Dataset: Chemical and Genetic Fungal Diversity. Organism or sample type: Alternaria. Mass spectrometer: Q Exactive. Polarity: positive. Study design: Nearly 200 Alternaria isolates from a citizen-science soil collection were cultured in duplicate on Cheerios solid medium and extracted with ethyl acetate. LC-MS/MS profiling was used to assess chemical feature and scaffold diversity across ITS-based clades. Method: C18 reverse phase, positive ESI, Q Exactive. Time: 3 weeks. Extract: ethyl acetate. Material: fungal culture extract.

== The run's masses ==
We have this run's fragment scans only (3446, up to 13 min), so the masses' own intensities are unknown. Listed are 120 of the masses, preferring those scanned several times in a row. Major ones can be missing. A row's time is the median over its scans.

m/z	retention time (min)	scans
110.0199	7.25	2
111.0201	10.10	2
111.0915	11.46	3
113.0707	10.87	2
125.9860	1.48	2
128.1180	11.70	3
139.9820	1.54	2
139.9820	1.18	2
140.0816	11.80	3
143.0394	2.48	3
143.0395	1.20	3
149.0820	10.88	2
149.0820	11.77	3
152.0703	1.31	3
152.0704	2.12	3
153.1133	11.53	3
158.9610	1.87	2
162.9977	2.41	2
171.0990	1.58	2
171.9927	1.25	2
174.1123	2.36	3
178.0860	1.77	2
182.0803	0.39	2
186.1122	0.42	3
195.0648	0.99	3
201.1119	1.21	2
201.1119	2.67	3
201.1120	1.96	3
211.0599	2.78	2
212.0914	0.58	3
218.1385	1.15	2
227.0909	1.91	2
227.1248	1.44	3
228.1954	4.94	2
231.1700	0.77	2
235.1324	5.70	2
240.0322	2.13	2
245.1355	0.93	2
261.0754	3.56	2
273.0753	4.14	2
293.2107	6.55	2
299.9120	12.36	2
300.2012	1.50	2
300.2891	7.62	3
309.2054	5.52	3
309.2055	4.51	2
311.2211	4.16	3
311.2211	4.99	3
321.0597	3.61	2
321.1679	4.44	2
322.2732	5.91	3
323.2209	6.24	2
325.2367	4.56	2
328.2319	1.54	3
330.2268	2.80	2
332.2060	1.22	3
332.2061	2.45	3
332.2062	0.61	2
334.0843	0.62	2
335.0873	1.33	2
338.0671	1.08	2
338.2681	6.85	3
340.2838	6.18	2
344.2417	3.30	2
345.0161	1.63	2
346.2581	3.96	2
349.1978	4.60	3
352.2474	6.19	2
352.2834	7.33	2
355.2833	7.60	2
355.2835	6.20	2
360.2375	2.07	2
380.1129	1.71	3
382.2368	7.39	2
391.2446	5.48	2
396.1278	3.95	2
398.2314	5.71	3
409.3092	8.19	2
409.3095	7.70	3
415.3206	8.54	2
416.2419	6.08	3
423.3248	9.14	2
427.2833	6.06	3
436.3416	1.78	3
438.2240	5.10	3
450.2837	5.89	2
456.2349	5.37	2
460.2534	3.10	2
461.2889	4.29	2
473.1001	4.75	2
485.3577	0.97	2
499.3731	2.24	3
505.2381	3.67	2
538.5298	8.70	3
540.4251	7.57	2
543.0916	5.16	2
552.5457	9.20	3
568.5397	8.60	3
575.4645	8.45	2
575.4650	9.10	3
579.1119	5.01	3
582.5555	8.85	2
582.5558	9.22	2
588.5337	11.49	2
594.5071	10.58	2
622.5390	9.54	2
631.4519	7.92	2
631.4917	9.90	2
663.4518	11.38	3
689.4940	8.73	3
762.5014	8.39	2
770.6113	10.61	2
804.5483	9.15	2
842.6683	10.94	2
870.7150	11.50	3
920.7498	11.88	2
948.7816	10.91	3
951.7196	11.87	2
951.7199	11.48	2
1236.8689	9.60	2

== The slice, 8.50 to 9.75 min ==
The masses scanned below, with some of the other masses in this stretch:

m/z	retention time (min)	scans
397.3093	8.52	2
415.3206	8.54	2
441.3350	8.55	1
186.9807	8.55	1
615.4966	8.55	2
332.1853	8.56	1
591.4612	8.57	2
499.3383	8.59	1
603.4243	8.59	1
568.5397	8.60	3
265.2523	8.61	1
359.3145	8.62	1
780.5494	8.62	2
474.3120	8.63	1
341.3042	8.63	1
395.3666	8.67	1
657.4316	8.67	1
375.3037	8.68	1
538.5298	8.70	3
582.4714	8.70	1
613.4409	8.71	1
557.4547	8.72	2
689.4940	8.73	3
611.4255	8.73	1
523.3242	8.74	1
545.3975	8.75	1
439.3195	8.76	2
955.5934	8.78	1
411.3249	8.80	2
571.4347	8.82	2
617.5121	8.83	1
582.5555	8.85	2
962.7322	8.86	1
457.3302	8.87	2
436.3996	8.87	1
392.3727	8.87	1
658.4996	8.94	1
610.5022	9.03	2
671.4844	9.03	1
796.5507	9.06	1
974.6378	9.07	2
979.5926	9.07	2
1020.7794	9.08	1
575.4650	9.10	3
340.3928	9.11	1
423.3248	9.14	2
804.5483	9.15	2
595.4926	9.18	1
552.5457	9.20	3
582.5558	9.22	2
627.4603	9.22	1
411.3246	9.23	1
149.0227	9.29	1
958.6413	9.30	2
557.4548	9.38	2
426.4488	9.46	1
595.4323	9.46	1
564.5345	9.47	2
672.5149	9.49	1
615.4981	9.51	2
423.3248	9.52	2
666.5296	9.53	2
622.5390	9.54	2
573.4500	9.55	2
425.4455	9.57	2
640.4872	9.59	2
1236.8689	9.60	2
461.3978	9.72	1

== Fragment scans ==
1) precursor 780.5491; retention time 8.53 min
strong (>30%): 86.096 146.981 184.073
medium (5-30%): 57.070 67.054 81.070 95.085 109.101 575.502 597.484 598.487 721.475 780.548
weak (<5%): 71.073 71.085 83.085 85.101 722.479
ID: Likely formula C42H80NO8P ([M+Na]+, ion C42H80NNaO8P+). Likely class: Glycerophospholipids.
Annotated peaks: 57.070 C4H9+ | 67.054 C5H7+ | 71.085 C5H11+ | 81.070 C6H9+ | 86.096 C5H12N+ | 95.085 C7H11+ | 109.101 C8H13+ | 146.981 C2H5NaO4P+ | 721.475 C39H71NaO8P+ (loss of C3H9N) | 780.548 C42H80NNaO8P+ (precursor)

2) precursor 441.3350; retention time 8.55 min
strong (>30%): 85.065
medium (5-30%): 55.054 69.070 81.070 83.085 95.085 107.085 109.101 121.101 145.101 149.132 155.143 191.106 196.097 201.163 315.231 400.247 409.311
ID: The ion is C29H45O3+.
Annotated peaks: 55.054 C4H7+ | 69.070 C5H9+ | 81.070 C6H9+ | 83.085 C6H11+ | 85.065 C5H9O+ | 95.085 C7H11+ | 107.085 C8H11+ | 109.101 C8H13+ | 145.101 C11H13+ | 149.132 C11H17+ | 155.143 C10H19O+ | 191.106 C12H15O2+ | 201.163 C15H21+ | 315.231 C21H31O2+ | 409.311 C28H41O2+ (loss of CH4O)

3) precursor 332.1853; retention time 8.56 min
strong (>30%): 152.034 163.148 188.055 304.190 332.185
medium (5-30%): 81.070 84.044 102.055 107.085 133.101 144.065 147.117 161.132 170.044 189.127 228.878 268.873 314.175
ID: The ion is C19H26NO4+.
Annotated peaks: 81.070 C6H9+ | 84.044 C4H6NO+ | 102.055 C4H8NO2+ | 107.085 C8H11+ | 133.101 C10H13+ | 144.065 C6H10NO3+ | 147.117 C11H15+ | 152.034 C7H6NO3+ | 161.132 C12H17+ | 163.148 C12H19+ | 170.044 C7H8NO4+ | 189.127 C13H17O+ | 304.190 C18H26NO3+ (loss of CO) | 314.175 C19H24NO3+ (loss of H2O) | 332.185 C19H26NO4+ (precursor)

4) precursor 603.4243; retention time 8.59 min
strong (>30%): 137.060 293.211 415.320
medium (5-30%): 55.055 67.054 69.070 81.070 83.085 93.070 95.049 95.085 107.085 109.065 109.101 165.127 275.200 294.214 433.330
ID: Best ion formula, uncertain: C36H59O7+.
Annotated peaks: 55.055 C4H7+ | 67.054 C5H7+ | 69.070 C5H9+ | 81.070 C6H9+ | 83.085 C6H11+ | 93.070 C7H9+ | 95.049 C6H7O+ | 95.085 C7H11+ | 107.085 C8H11+ | 109.065 C7H9O+ | 109.101 C8H13+ | 137.060 C8H9O2+ | 165.127 C11H17O+ | 275.200 C18H27O2+ | 293.211 C18H29O3+ | 415.320 C27H43O3+ | 433.330 C27H45O4+

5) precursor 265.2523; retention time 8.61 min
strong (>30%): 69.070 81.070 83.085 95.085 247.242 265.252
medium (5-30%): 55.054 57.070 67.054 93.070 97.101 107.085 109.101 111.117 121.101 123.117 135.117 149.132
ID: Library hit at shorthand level: FA 18:1 | C18H34O2 | [M+H-H2O]+. Compound class: fatty acid.
Annotated peaks: 55.054 C4H7+ | 57.070 C4H9+ | 67.054 C5H7+ | 69.070 C5H9+ | 81.070 C6H9+ | 83.085 C6H11+ | 93.070 C7H9+ | 95.085 C7H11+ | 97.101 C7H13+ | 107.085 C8H11+ | 109.101 C8H13+ | 111.117 C8H15+ | 123.117 C9H15+ | 135.117 C10H15+ | 149.132 C11H17+ | 247.242 C18H31+ (loss of H2O) | 265.252 C18H33O+ (precursor)

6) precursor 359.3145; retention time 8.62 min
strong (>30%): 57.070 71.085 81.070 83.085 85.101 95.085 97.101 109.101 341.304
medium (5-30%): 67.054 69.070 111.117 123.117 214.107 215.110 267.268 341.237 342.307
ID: Likely formula C21H42O4 ([M+H]+, ion C21H43O4+). Likely class: Glycerolipids.
Annotated peaks: 57.070 C4H9+ | 67.054 C5H7+ | 69.070 C5H9+ | 71.085 C5H11+ | 81.070 C6H9+ | 83.085 C6H11+ | 85.101 C6H13+ | 95.085 C7H11+ | 97.101 C7H13+ | 109.101 C8H13+ | 111.117 C8H15+ | 123.117 C9H15+ | 267.268 C18H35O+ (loss of C3H8O3) | 341.304 C21H41O3+ (loss of H2O)

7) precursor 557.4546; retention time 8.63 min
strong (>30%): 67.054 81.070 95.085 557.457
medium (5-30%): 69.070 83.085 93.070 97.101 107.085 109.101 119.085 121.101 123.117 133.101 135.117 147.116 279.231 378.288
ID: The ion is C36H61O4+. Likely class: Fatty Acyls.
Annotated peaks: 67.054 C5H7+ | 69.070 C5H9+ | 81.070 C6H9+ | 83.085 C6H11+ | 93.070 C7H9+ | 95.085 C7H11+ | 97.101 C7H13+ | 107.085 C8H11+ | 109.101 C8H13+ | 119.085 C9H11+ | 123.117 C9H15+ | 133.101 C10H13+ | 135.117 C10H15+ | 147.116 C11H15+ | 279.231 C18H31O2+ | 557.457 C36H61O4+ (precursor)

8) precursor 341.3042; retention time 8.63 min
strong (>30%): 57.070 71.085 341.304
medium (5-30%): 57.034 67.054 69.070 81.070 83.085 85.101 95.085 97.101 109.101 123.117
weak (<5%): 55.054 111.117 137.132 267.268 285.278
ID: Appears at about the same time as scan 6, and together they fit one molecule, C21H42O4, as [M+H]+ there and [M+H-H2O]+ here. That would make the ion C21H41O3+.
Annotated peaks: 55.054 C4H7+ | 57.034 C3H5O+ | 57.070 C4H9+ | 67.054 C5H7+ | 69.070 C5H9+ | 71.085 C5H11+ | 81.070 C6H9+ | 83.085 C6H11+ | 85.101 C6H13+ | 95.085 C7H11+ | 97.101 C7H13+ | 109.101 C8H13+ | 111.117 C8H15+ | 123.117 C9H15+ | 137.132 C10H17+ | 267.268 C18H35O+ (loss of C3H6O2) | 285.278 C18H37O2+ (loss of C3H4O) | 341.304 C21H41O3+ (precursor)

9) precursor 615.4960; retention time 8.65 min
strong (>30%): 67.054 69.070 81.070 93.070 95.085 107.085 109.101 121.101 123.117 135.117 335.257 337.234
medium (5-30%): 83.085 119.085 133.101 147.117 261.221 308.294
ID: The ion is C39H67O5+. Likely class: Glycerolipids.
Annotated peaks: 67.054 C5H7+ | 69.070 C5H9+ | 81.070 C6H9+ | 83.085 C6H11+ | 93.070 C7H9+ | 95.085 C7H11+ | 107.085 C8H11+ | 109.101 C8H13+ | 119.085 C9H11+ | 123.117 C9H15+ | 133.101 C10H13+ | 135.117 C10H15+ | 147.117 C11H15+ | 261.221 C18H29O+ | 335.257 C21H35O3+

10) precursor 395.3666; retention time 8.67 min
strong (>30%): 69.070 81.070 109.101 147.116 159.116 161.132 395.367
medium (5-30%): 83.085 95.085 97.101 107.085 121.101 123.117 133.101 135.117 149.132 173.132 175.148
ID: Likely formula C29H50O2 ([M+H-2H2O]+, ion C29H47+). Likely class: Steroids and steroid derivatives.
Annotated peaks: 69.070 C5H9+ | 81.070 C6H9+ | 83.085 C6H11+ | 95.085 C7H11+ | 97.101 C7H13+ | 107.085 C8H11+ | 109.101 C8H13+ | 123.117 C9H15+ | 133.101 C10H13+ | 135.117 C10H15+ | 147.116 C11H15+ | 149.132 C11H17+ | 159.116 C12H15+ | 161.132 C12H17+ | 173.132 C13H17+ | 175.148 C13H19+ | 395.367 C29H47+ (precursor)

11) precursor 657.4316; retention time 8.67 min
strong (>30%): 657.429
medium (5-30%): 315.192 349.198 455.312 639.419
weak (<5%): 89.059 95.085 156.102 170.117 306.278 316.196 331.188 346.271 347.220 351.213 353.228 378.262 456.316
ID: Small ions: 170.117 C9H16NO2+, 156.102 C8H14NO2+, 95.085 C7H11+, 89.059 C4H9O2+.

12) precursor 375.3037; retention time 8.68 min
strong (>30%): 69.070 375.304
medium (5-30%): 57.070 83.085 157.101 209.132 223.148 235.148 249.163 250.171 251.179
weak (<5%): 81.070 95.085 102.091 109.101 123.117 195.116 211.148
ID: The ion is C28H39+.
Annotated peaks: 57.070 C4H9+ | 69.070 C5H9+ | 81.070 C6H9+ | 83.085 C6H11+ | 95.085 C7H11+ | 109.101 C8H13+ | 123.117 C9H15+ | 157.101 C12H13+ | 195.116 C15H15+ | 209.132 C16H17+ | 211.148 C16H19+ | 223.148 C17H19+ | 235.148 C18H19+ | 249.163 C19H21+ | 250.171 C19H22+• | 251.179 C19H23+ | 375.304 C28H39+ (precursor)

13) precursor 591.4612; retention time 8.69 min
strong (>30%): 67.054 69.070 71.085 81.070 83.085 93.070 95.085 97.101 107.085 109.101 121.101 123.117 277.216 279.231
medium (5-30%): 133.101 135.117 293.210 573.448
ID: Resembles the [M+H]+ spectrum of a known compound (CC(=O)OC(C)(C)C1CCC(C)(C2CCC3(C)C2CCC2C4(C)CCC(O)C(C)(C)C4CCC23C)O1, m/z 503.4095); the precursor differs by +C4H8O2. Formula C36H62O6, [M+H]+. The scaffold is a hypothesis.
Annotated peaks: 67.054 C5H7+ | 69.070 C5H9+ | 81.070 C6H9+ | 83.085 C6H11+ | 93.070 C7H9+ | 95.085 C7H11+ | 97.101 C7H13+ | 107.085 C8H11+ | 109.101 C8H13+ | 123.117 C9H15+ | 133.101 C10H13+ | 135.117 C10H15+ | 277.216 C18H29O2+ | 279.231 C18H31O2+ | 293.210 C18H29O3+

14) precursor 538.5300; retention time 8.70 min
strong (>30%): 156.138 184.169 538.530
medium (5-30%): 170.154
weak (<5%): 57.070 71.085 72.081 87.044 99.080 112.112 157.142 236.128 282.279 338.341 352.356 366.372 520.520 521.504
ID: Likely formula C33H67N3O2 ([M+H]+, ion C33H68N3O2+).
Annotated peaks: 72.081 C4H10N+ | 156.138 C9H18NO+ | 170.154 C10H20NO+ | 184.169 C11H22NO+ | 338.341 C22H44NO+ | 352.356 C23H46NO+ | 366.372 C24H48NO+ | 520.520 C33H66N3O+ (loss of H2O) | 521.504 C33H65N2O2+ (loss of NH3) | 538.530 C33H68N3O2+ (precursor)

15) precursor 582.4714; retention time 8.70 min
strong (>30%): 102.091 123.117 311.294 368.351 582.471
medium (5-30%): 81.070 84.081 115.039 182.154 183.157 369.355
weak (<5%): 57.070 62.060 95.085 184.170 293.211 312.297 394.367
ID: The ion is C34H64NO6+.
Annotated peaks: 62.060 C2H8NO+ | 81.070 C6H9+ | 84.081 C5H10N+ | 95.085 C7H11+ | 102.091 C5H12NO+ | 115.039 C5H7O3+ | 123.117 C9H15+ | 182.154 C11H20NO+ | 311.294 C20H39O2+ | 368.351 C23H46NO2+ | 394.367 C25H48NO2+ | 582.471 C34H64NO6+ (precursor)

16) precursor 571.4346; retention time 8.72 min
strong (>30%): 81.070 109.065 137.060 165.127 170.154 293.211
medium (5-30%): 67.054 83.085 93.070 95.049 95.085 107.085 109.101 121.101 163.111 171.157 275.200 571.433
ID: The ion is C36H59O5+.
Annotated peaks: 67.054 C5H7+ | 81.070 C6H9+ | 83.085 C6H11+ | 93.070 C7H9+ | 95.049 C6H7O+ | 95.085 C7H11+ | 107.085 C8H11+ | 109.065 C7H9O+ | 109.101 C8H13+ | 137.060 C8H9O2+ | 163.111 C11H15O+ | 165.127 C11H17O+ | 275.200 C18H27O2+ | 293.211 C18H29O3+ | 571.433 C36H59O5+ (precursor)

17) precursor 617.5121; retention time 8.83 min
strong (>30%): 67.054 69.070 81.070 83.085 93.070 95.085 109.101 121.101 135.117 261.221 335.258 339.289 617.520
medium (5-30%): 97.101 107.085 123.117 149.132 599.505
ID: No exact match. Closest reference: DG 36:6 ([M+H]+ 613.4827), shifted by +4.0313 (+H4). Ion C39H69O5+, neutral C39H68O5. The link is tentative.
Annotated peaks: 67.054 C5H7+ | 69.070 C5H9+ | 81.070 C6H9+ | 83.085 C6H11+ | 93.070 C7H9+ | 95.085 C7H11+ | 97.101 C7H13+ | 107.085 C8H11+ | 109.101 C8H13+ | 123.117 C9H15+ | 135.117 C10H15+ | 149.132 C11H17+ | 261.221 C18H29O+ | 335.258 C21H35O3+ | 339.289 C21H39O3+ | 617.520 C39H69O5+ (precursor)

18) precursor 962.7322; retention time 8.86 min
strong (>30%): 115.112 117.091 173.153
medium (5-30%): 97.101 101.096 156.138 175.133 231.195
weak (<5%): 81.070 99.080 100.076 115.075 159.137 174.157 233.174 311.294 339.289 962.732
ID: Best ion formula, uncertain: C49H104NO16+.
Annotated peaks: 97.101 C7H13+ | 101.096 C6H13O+ | 115.112 C7H15O+ | 117.091 C6H13O2+ | 156.138 C9H18NO+ | 173.153 C10H21O2+ | 175.133 C9H19O3+ | 231.195 C13H27O3+ | 311.294 C20H39O2+ | 962.732 C49H104NO16+ (precursor)
Chance of each structure for C49H100O16 [M+NH4]+: CCCCOCC(C)OCC(C)OCC(C)OCC(C)OCC(C)OCC(C)OCC(C)OCC(C)OCC(C)OCC(C)OCC(C)OCC(C)OCC(C)OCC(C)OCC(C)O (in silico), p=13% | none of these, p=87%

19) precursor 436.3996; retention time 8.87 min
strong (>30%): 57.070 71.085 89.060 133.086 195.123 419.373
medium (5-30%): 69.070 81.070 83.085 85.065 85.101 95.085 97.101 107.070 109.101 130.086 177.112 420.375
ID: Likely formula C24H50O5 ([M+NH4]+, ion C24H54NO5+). Likely class: Organooxygen compounds.
Annotated peaks: 57.070 C4H9+ | 69.070 C5H9+ | 71.085 C5H11+ | 81.070 C6H9+ | 83.085 C6H11+ | 85.065 C5H9O+ | 85.101 C6H13+ | 95.085 C7H11+ | 97.101 C7H13+ | 107.070 C4H11O3+ | 109.101 C8H13+ | 195.123 C8H19O5+ | 419.373 C24H51O5+ (loss of NH3)
Chance of each structure for C24H50O5 [M+NH4]+: 2-[2-[2-(2-hexadecoxyethoxy)ethoxy]ethoxy]ethanol, CCCCCCCCCCCCCCCCOCCOCCOCCOCCO, p=43% | none of these, p=57%

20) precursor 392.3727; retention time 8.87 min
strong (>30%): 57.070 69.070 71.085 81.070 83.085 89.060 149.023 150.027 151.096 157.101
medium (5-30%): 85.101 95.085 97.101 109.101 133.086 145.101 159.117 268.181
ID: Best ion formula, uncertain: C22H50NO4+. The call may need more than this one scan.
Annotated peaks: 57.070 C4H9+ | 69.070 C5H9+ | 71.085 C5H11+ | 81.070 C6H9+ | 83.085 C6H11+ | 85.101 C6H13+ | 95.085 C7H11+ | 97.101 C7H13+ | 109.101 C8H13+ | 151.096 C6H15O4+

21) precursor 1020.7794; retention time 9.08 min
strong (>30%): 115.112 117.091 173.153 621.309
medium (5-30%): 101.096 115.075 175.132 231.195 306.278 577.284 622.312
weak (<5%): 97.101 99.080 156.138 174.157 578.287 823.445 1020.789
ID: Best ion formula, uncertain: C52H110NO17+.
Annotated peaks: 97.101 C7H13+ | 101.096 C6H13O+ | 115.075 C6H11O2+ | 115.112 C7H15O+ | 117.091 C6H13O2+ | 156.138 C9H18NO+ | 173.153 C10H21O2+ | 175.132 C9H19O3+ | 231.195 C13H27O3+ | 306.278 C20H36NO+
Chance of each structure for C52H106O17 [M+NH4]+: CCCCOCC(C)OCC(C)OCC(C)OCC(C)OCC(C)OCC(C)OCC(C)OCC(C)OCC(C)OCC(C)OCC(C)OCC(C)OCC(C)OCC(C)OCC(C)OCC(C)O, p=48% | none of these, p=52%

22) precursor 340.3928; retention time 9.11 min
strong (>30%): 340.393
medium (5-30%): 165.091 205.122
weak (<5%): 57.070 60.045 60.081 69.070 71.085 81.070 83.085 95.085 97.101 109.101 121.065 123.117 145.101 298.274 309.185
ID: Small ions: 123.117 C9H15+, 121.065 C8H9O+, 109.101 C8H13+, 97.101 C7H13+, 95.085 C7H11+, 83.085 C6H11+, 81.070 C6H9+, 71.085 C5H11+, 69.070 C5H9+, 60.081 C3H10N+, 60.045 C2H6NO+, 57.070 C4H9+.

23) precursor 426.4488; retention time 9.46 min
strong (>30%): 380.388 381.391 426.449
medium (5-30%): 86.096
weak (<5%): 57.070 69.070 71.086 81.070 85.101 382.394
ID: Tentatively N-[3-(dimethylamino)propyl]docosanamide, CCCCCCCCCCCCCCCCCCCCCC(=O)NCCCN(C)C or a related isomer (C27H56N2O, [M+H]+). What was isolated is the M+1 isotope of that ion.

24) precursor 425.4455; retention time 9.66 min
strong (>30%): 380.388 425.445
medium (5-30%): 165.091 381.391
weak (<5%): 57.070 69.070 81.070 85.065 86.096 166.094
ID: [M+H]+ of C27H56N2O; probably N-[3-(dimethylamino)propyl]docosanamide, CCCCCCCCCCCCCCCCCCCCCC(=O)NCCCN(C)C or a near isomer.
Annotated peaks: 380.388 C25H50NO+ (loss of C2H7N) | 425.445 C27H57N2O+ (precursor)

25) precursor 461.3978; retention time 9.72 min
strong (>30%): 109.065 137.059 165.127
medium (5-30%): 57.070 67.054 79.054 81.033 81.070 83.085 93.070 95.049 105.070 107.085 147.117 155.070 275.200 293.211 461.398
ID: Best ion formula, uncertain: C30H53O3+.
Annotated peaks: 57.070 C4H9+ | 67.054 C5H7+ | 79.054 C6H7+ | 81.033 C5H5O+ | 81.070 C6H9+ | 83.085 C6H11+ | 93.070 C7H9+ | 95.049 C6H7O+ | 105.070 C8H9+ | 107.085 C8H11+ | 109.065 C7H9O+ | 137.059 C8H9O2+ | 147.117 C11H15+ | 155.070 C8H11O3+ | 165.127 C11H17O+ | 275.200 C18H27O2+ | 293.211 C18H29O3+ | 461.398 C30H53O3+ (precursor)

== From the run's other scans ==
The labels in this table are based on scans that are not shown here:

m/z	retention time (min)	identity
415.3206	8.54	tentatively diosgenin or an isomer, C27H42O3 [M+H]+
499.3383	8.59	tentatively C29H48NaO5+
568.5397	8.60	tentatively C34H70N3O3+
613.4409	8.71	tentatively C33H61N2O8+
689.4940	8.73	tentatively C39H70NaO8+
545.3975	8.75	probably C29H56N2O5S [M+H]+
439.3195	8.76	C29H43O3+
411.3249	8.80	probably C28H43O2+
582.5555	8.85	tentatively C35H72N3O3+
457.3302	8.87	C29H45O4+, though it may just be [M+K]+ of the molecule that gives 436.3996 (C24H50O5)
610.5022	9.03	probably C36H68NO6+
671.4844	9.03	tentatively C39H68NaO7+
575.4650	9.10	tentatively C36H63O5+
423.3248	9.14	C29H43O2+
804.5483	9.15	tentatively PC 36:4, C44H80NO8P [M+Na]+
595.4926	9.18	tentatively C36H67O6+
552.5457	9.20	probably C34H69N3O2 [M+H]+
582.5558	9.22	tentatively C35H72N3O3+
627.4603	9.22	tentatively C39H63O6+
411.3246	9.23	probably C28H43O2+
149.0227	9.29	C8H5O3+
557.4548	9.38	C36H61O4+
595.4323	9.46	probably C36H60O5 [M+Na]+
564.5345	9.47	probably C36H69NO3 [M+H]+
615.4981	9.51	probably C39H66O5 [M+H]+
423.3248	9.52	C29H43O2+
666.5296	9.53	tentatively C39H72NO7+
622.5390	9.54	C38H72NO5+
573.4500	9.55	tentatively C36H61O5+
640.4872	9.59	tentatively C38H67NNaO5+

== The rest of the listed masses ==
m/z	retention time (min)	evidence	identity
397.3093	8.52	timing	probably [M+H-H2O]+ of the molecule that gives 415.3206 (tentatively diosgenin or an isomer)
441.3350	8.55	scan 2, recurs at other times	C29H45O3+ (perhaps background, or a peak's tail)
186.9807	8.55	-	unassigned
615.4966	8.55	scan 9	C39H67O5+
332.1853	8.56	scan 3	C19H26NO4+
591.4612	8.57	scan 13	probably C36H62O6 [M+H]+
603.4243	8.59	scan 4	tentatively C36H59O7+
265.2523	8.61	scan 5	putatively FA 18:1, C18H34O2 [M+H-H2O]+
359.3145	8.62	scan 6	probably C21H42O4 [M+H]+
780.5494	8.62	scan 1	probably C42H80NO8P [M+Na]+
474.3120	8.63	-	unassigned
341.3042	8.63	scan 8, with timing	probably [M+H-H2O]+ of the molecule that gives 359.3145 (C21H42O4)
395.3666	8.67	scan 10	probably C29H50O2 [M+H-2H2O]+
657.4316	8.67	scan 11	unassigned
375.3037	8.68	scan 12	C28H39+
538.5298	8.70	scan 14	probably C33H67N3O2 [M+H]+
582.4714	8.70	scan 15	C34H64NO6+
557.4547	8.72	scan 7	C36H61O4+
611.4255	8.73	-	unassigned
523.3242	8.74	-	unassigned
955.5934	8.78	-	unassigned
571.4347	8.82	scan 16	C36H59O5+
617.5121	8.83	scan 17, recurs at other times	probably C39H68O5 [M+H]+ (perhaps background, or a peak's tail)
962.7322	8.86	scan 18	tentatively C49H104NO16+
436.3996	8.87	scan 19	probably C24H50O5 [M+NH4]+
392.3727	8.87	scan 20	tentatively C22H50NO4+
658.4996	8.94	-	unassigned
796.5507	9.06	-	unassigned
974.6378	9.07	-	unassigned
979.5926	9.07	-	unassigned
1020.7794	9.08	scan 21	tentatively C52H110NO17+
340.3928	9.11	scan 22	unassigned
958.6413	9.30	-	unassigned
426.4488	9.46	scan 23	perhaps an isotope peak of C27H57N2O+
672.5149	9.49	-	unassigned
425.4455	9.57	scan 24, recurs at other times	likely N-[3-(dimethylamino)propyl]docosanamide or an isomer, C27H56N2O [M+H]+, usually a lab contaminant (perhaps background, or a peak's tail)
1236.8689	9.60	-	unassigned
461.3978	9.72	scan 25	tentatively C30H53O3+

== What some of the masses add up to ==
- At 8.54 min, 2 masses probably come from one molecule, tentatively diosgenin or an isomer (C27H42O3): 415.3206 [M+H]+ and 397.3093 [M+H-H2O]+.
- At 8.62 min, 2 masses probably come from one molecule, C21H42O4: 359.3145 [M+H]+ and 341.3042 [M+H-H2O]+.